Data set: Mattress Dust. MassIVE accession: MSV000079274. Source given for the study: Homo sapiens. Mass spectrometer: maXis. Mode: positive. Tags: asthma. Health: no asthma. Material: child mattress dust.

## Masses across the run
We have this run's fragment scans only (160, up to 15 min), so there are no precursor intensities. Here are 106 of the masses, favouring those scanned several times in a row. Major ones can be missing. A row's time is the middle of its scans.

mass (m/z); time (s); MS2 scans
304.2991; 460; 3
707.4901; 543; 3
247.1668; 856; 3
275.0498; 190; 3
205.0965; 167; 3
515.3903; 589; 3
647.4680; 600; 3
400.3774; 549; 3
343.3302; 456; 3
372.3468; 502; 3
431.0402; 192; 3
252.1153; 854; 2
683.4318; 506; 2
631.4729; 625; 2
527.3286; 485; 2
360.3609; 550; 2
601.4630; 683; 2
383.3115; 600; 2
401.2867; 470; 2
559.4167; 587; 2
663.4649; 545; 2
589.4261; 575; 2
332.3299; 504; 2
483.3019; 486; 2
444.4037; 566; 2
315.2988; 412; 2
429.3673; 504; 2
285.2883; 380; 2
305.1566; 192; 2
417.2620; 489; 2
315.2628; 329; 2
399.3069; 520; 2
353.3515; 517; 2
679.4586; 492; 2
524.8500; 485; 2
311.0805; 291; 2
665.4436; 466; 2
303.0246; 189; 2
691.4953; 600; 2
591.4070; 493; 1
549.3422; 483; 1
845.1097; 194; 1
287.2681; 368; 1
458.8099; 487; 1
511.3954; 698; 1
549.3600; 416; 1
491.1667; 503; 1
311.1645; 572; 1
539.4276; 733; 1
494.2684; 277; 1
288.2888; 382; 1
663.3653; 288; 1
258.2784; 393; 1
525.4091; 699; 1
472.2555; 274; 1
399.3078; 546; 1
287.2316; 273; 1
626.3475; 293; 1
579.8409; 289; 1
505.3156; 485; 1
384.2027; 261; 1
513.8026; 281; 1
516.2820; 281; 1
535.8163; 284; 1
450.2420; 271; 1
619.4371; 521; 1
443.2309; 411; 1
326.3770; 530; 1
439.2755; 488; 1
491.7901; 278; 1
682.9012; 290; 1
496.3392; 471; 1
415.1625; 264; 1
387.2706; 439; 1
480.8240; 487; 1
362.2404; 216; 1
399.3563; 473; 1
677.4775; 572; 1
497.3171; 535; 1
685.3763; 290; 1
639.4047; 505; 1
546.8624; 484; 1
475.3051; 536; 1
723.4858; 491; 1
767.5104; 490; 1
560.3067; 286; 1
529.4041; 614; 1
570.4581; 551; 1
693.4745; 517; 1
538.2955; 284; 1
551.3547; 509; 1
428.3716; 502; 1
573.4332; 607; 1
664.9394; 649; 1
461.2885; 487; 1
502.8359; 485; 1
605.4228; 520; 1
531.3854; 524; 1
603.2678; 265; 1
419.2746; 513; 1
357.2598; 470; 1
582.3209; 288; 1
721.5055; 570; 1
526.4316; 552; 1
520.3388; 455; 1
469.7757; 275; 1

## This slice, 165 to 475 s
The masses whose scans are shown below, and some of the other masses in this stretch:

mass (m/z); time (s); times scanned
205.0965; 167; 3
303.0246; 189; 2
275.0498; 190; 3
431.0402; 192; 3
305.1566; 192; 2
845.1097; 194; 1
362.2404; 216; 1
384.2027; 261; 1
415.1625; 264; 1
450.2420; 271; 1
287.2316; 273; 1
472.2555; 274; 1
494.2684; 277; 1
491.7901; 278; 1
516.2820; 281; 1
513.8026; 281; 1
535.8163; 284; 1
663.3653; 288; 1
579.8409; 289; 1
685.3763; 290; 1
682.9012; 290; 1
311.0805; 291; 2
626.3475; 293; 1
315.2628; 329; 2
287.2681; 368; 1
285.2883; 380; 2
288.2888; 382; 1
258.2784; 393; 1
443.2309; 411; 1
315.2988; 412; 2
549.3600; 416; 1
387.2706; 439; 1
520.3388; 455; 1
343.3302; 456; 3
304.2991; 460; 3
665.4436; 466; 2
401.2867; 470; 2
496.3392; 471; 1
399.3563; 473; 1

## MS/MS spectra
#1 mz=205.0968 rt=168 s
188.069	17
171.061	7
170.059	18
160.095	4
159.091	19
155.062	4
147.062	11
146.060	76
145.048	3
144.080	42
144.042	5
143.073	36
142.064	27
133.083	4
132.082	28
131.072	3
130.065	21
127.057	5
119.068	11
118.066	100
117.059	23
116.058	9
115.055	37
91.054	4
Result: C11H12N2O2, seen as [M+H]+. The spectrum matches Tryptophan, NC(Cc1c[nH]c2ccccc12)C(=O)O (MSI level 2). (Organoheterocyclic compounds > Indoles and derivatives).
Annotated peaks: 91.054 C7H7+ loss of C4H6N2O2; 115.055 C9H7+ loss of C2H6N2O2; 118.066 C8H8N+ (*c1c[nH]c2ccccc12); 130.065 C9H8N+ indolylmethyl (quinolinium); 132.082 C9H10N+ (*Cc1c[nH]c2ccccc12); 142.064 C10H8N+ loss of CH5NO2; 144.080 C10H10N+ loss of CH3NO2; 146.060 C9H8NO+ loss of C2H5NO; 159.091 C10H11N2+ tryptophan immonium; 170.059 C11H8NO+ loss of H2O + NH3; 188.069 C11H10NO2+ loss of NH3

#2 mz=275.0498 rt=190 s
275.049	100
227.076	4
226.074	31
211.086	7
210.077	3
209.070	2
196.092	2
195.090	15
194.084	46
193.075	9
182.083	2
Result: Putatively Ensulizole (C13H10N2O3S, [M+H]+): O=S(=O)(O)c1ccc2[nH]c(-c3ccccc3)nc2c1. Belongs to Organoheterocyclic compounds / Benzimidazoles.
Annotated peaks: 193.075 C13H9N2+ (*c1ccc2[nH]c(-c3ccccc3)nc2c1); 211.086 C13H11N2O+ loss of O2S; 275.049 precursor

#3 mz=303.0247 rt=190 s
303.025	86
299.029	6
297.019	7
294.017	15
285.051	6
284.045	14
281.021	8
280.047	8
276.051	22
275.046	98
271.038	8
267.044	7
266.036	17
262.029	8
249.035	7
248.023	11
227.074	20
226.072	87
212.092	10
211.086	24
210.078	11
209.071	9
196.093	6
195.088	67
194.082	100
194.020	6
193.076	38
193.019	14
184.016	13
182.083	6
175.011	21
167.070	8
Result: Reads as calcium adduct ion (CaC10H12N2O5Na+).

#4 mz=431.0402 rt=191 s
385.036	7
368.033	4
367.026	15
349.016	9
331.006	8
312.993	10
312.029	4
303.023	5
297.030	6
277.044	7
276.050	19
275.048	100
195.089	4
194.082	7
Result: Losses from the precursor: CH2O2 + H2O to 367.026. Tentative formulas, best first: C17H17Cl2N2O7+ 0.28; C15H15N2O11S+ 0.15.

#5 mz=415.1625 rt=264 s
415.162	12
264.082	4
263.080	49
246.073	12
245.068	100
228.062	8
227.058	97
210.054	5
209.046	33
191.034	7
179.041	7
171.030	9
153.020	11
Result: [M+H]+ of C22H23NO7; a weak lead is Noscapine, COc1ccc2c(c1OC)C(=O)OC2C1c2c(cc3c(c2OC)OCO3)CCN1C or something close to it. The selected precursor is its M+1 isotope peak.

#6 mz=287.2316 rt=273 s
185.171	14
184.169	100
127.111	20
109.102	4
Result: [M+H]+ of C15H30N2O3, probably carboxymethyl-dimethyl-[3-(octanoylamino)propyl]azanium, CCCCCCCC(=O)NCCC[N+](C)(C)CC(=O)[O-].
Candidates for C15H30N2O3 [M+H]+, with the chance of each: carboxymethyl-dimethyl-[3-(octanoylamino)propyl]azanium, CCCCCCCC(=O)NCCC[N+](C)(C)CC(=O)[O-]: 82%; none of these: 18%
Annotated peaks: 127.111 C8H15O+ (*C(=O)CCCCCCC); 184.169 C11H22NO+ (*CCCNC(=O)CCCCCCC)

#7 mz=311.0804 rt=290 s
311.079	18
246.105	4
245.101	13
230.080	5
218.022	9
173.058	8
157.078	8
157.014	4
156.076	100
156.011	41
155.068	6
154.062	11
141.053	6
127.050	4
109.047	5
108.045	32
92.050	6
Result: [M+H]+ of C12H14N4O4S, probably Sulfadimethoxine, COc1cc(NS(=O)(=O)c2ccc(N)cc2)nc(OC)n1. Likely class: Benzene and substituted derivatives.
Candidates for C12H14N4O4S [M+H]+, with the chance of each: Sulfadimethoxine, COc1cc(NS(=O)(=O)c2ccc(N)cc2)nc(OC)n1: 78%; sulphamoprine, COc1cc(OC)nc(NS(=O)(=O)c2ccc(N)cc2)n1: 9%; Sulfadoxine, COc1ncnc(NS(=O)(=O)c2ccc(N)cc2)c1OC: 5%; none of these: 8%
Annotated peaks: 92.050 C6H6N+ (*c1ccc(N)cc1); 108.045 C6H6NO+; 127.050 C5H7N2O2+ loss of C7H8N2O2S; 156.011 C6H6NO2S+ (*S(=O)(=O)c1ccc(N)cc1); 156.076 C6H10N3O2+ (*Nc1cc(OC)nc(OC)n1); 245.101 C12H13N4O2+ loss of H2O2S; 311.079 precursor

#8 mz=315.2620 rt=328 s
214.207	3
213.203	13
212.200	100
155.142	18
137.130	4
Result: [M+H]+ of C17H34N2O3; best candidate, uncertain: 2-[3-(decanoylamino)propyl-dimethylazaniumyl]acetate, CCCCCCCCCC(=O)NCCC[N+](C)(C)CC(=O)[O-].
Candidates for C17H34N2O3 [M+H]+, with the chance of each: 2-[3-(decanoylamino)propyl-dimethylazaniumyl]acetate, CCCCCCCCCC(=O)NCCC[N+](C)(C)CC(=O)[O-]: 53%; none of these: 47%
Annotated peaks: 155.142 C10H19O+ loss of C7H16N2O2; 212.200 C13H26NO+ loss of C4H9NO2

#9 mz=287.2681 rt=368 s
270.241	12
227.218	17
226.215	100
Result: Ion C16H35N2O2+, likely [M+H]+ of C16H34N2O2; structure open.
Candidates for C16H34N2O2 [M+H]+, with the chance of each: N-[2-(2-hydroxyethylamino)ethyl]dodecanamide, CCCCCCCCCCCC(=O)NCCNCCO: 47%; N-(2-aminoethyl)-N-(2-hydroxyethyl)dodecanamide, CCCCCCCCCCCC(=O)N(CCN)CCO: 5%; none of these: 48%
Annotated peaks: 226.215 C14H28NO+ loss of C2H7NO; 270.241 C16H32NO2+ loss of NH3

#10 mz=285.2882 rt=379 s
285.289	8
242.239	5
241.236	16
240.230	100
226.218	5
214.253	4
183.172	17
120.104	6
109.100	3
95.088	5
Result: Likely N-[3-(Dimethylamino)propyl]dodecanamide, CCCCCCCCCCCC(=O)NCCCN(C)C or a close isomer (C17H36N2O, [M+H]+). Likely class: Fatty Acyls.
Annotated peaks: 183.172 C12H23O+ loss of C5H14N2; 226.218 C14H28NO+ loss of C3H9N; 240.230 C15H30NO+ loss of C2H7N; 285.289 precursor

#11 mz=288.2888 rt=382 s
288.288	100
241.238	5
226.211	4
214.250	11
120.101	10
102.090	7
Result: Composition C17H38NO2+; not identified further.
Annotated peaks: 102.090 C5H12NO+ loss of C12H26O; 120.101 C5H14NO2+ loss of C12H24; 288.288 precursor

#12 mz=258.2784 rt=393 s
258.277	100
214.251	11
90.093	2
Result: Composition C16H36NO+; not identified further. Likely class: Organonitrogen compounds.
Annotated peaks: 90.093 C4H12NO+ loss of C12H24; 214.251 C14H32N+ loss of C2H4O; 258.277 precursor

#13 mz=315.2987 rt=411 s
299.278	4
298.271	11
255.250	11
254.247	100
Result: Ion C18H39N2O2+, likely [M+H]+ of C18H38N2O2; structure open.
Annotated peaks: 254.247 C16H32NO+ loss of C2H7NO; 298.271 C18H36NO2+ loss of NH3

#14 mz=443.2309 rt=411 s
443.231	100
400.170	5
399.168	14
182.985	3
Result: Composition C28H31N2O3+; not identified further. Likely class: Benzopyrans.
Annotated peaks: 399.168 C25H23N2O3+ loss of C3H8; 443.231 precursor

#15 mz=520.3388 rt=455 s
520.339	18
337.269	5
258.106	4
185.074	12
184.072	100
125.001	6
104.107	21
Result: Fragments are those of a lysophosphatidylcholine. Mass fits LPC 18:2, C26H50NO7P, as [M+H]+.
Annotated peaks: 104.107 C5H14NO+; 125.001 C2H6O4P+; 184.072 C5H15NO4P+; 520.339 precursor

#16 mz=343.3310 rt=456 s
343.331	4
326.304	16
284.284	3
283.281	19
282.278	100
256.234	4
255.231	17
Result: Ion C20H43N2O2+, likely [M+H]+ of C20H42N2O2; structure open.
Annotated peaks: 255.231 C16H31O2+ loss of C4H12N2; 282.278 C18H36NO+ loss of C2H7NO; 326.304 C20H40NO2+ loss of NH3; 343.331 precursor

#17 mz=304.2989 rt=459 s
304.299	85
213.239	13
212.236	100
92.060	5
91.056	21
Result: Benzododecinium, CCCCCCCCCCCC[N+](C)(C)Cc1ccccc1 or a close isomer (C21H38N, [M]+). Likely class: Benzene and substituted derivatives.
Annotated peaks: 91.056 C7H7+; 212.236 C14H30N+ loss of C7H8; 304.299 precursor

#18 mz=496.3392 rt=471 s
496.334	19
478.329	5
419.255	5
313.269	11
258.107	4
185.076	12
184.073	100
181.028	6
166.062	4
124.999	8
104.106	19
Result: Lipid: LPC 16:0 (C24H50NO7P, [M+H]+).
Annotated peaks: 104.106 C5H14NO+; 124.999 C2H6O4P+; 184.073 C5H15NO4P+; 419.255 C21H40O6P+; 478.329 C24H49NO6P+ loss of H2O; 496.334 precursor

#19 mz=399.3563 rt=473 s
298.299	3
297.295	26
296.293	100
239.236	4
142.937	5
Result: Likely pendecamaine, CCCCCCCCCCCCCCCC(=O)NCCC[N+](C)(C)CC(=O)[O-] or a close isomer (C23H46N2O3, [M+H]+). Likely class: Carboxylic acids and derivatives.
Annotated peaks: 296.293 C19H38NO+ loss of C4H9NO2

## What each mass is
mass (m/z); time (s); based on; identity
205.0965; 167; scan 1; putatively Tryptophan, C11H12N2O2 [M+H]+
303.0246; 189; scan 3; probably a calcium adduct ion
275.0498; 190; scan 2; putatively Ensulizole, C13H10N2O3S [M+H]+, usually a lab contaminant
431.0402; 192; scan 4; unassigned
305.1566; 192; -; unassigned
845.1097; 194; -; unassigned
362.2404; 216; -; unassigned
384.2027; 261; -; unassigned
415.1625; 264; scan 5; perhaps an isotope peak of C22H24NO7+
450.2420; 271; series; likely a PEG-type polymer or detergent, one of a series 44.026 Da apart in neutral mass
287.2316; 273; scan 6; likely carboxymethyl-dimethyl-[3-(octanoylamino)propyl]azanium, C15H30N2O3 [M+H]+, usually a lab contaminant
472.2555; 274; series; likely a PEG-type polymer or detergent, one of a series 44.026 Da apart in neutral mass
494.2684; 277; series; likely a PEG-type polymer or detergent, one of a series 44.026 Da apart in neutral mass
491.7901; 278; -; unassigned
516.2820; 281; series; likely a PEG-type polymer or detergent, one of a series 44.026 Da apart in neutral mass
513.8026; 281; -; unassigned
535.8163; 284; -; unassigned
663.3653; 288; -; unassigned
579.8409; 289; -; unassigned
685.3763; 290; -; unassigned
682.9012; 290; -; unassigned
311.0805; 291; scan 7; likely Sulfadimethoxine, C12H14N4O4S [M+H]+, often an added standard
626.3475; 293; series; likely a PEG-type polymer or detergent, one of a series 44.026 Da apart in neutral mass
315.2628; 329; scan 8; tentatively 2-[3-(decanoylamino)propyl-dimethylazaniumyl]acetate, C17H34N2O3 [M+H]+, usually a lab contaminant
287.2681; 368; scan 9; probably C16H34N2O2 [M+H]+
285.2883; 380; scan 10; likely N-[3-(Dimethylamino)propyl]dodecanamide or an isomer, C17H36N2O [M+H]+, usually a lab contaminant
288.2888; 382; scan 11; C17H38NO2+
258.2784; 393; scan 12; C16H36NO+
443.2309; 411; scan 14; C28H31N2O3+
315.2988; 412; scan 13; probably C18H38N2O2 [M+H]+
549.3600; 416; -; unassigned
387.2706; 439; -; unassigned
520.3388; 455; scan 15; LPC 18:2, C26H50NO7P [M+H]+
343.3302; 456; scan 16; probably C20H42N2O2 [M+H]+
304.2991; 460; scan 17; Benzododecinium or an isomer, C21H38N [M]+, usually a lab contaminant
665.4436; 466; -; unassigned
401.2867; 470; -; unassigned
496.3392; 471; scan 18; LPC 16:0, C24H50NO7P [M+H]+
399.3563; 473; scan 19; likely pendecamaine or an isomer, C23H46N2O3 [M+H]+, usually a lab contaminant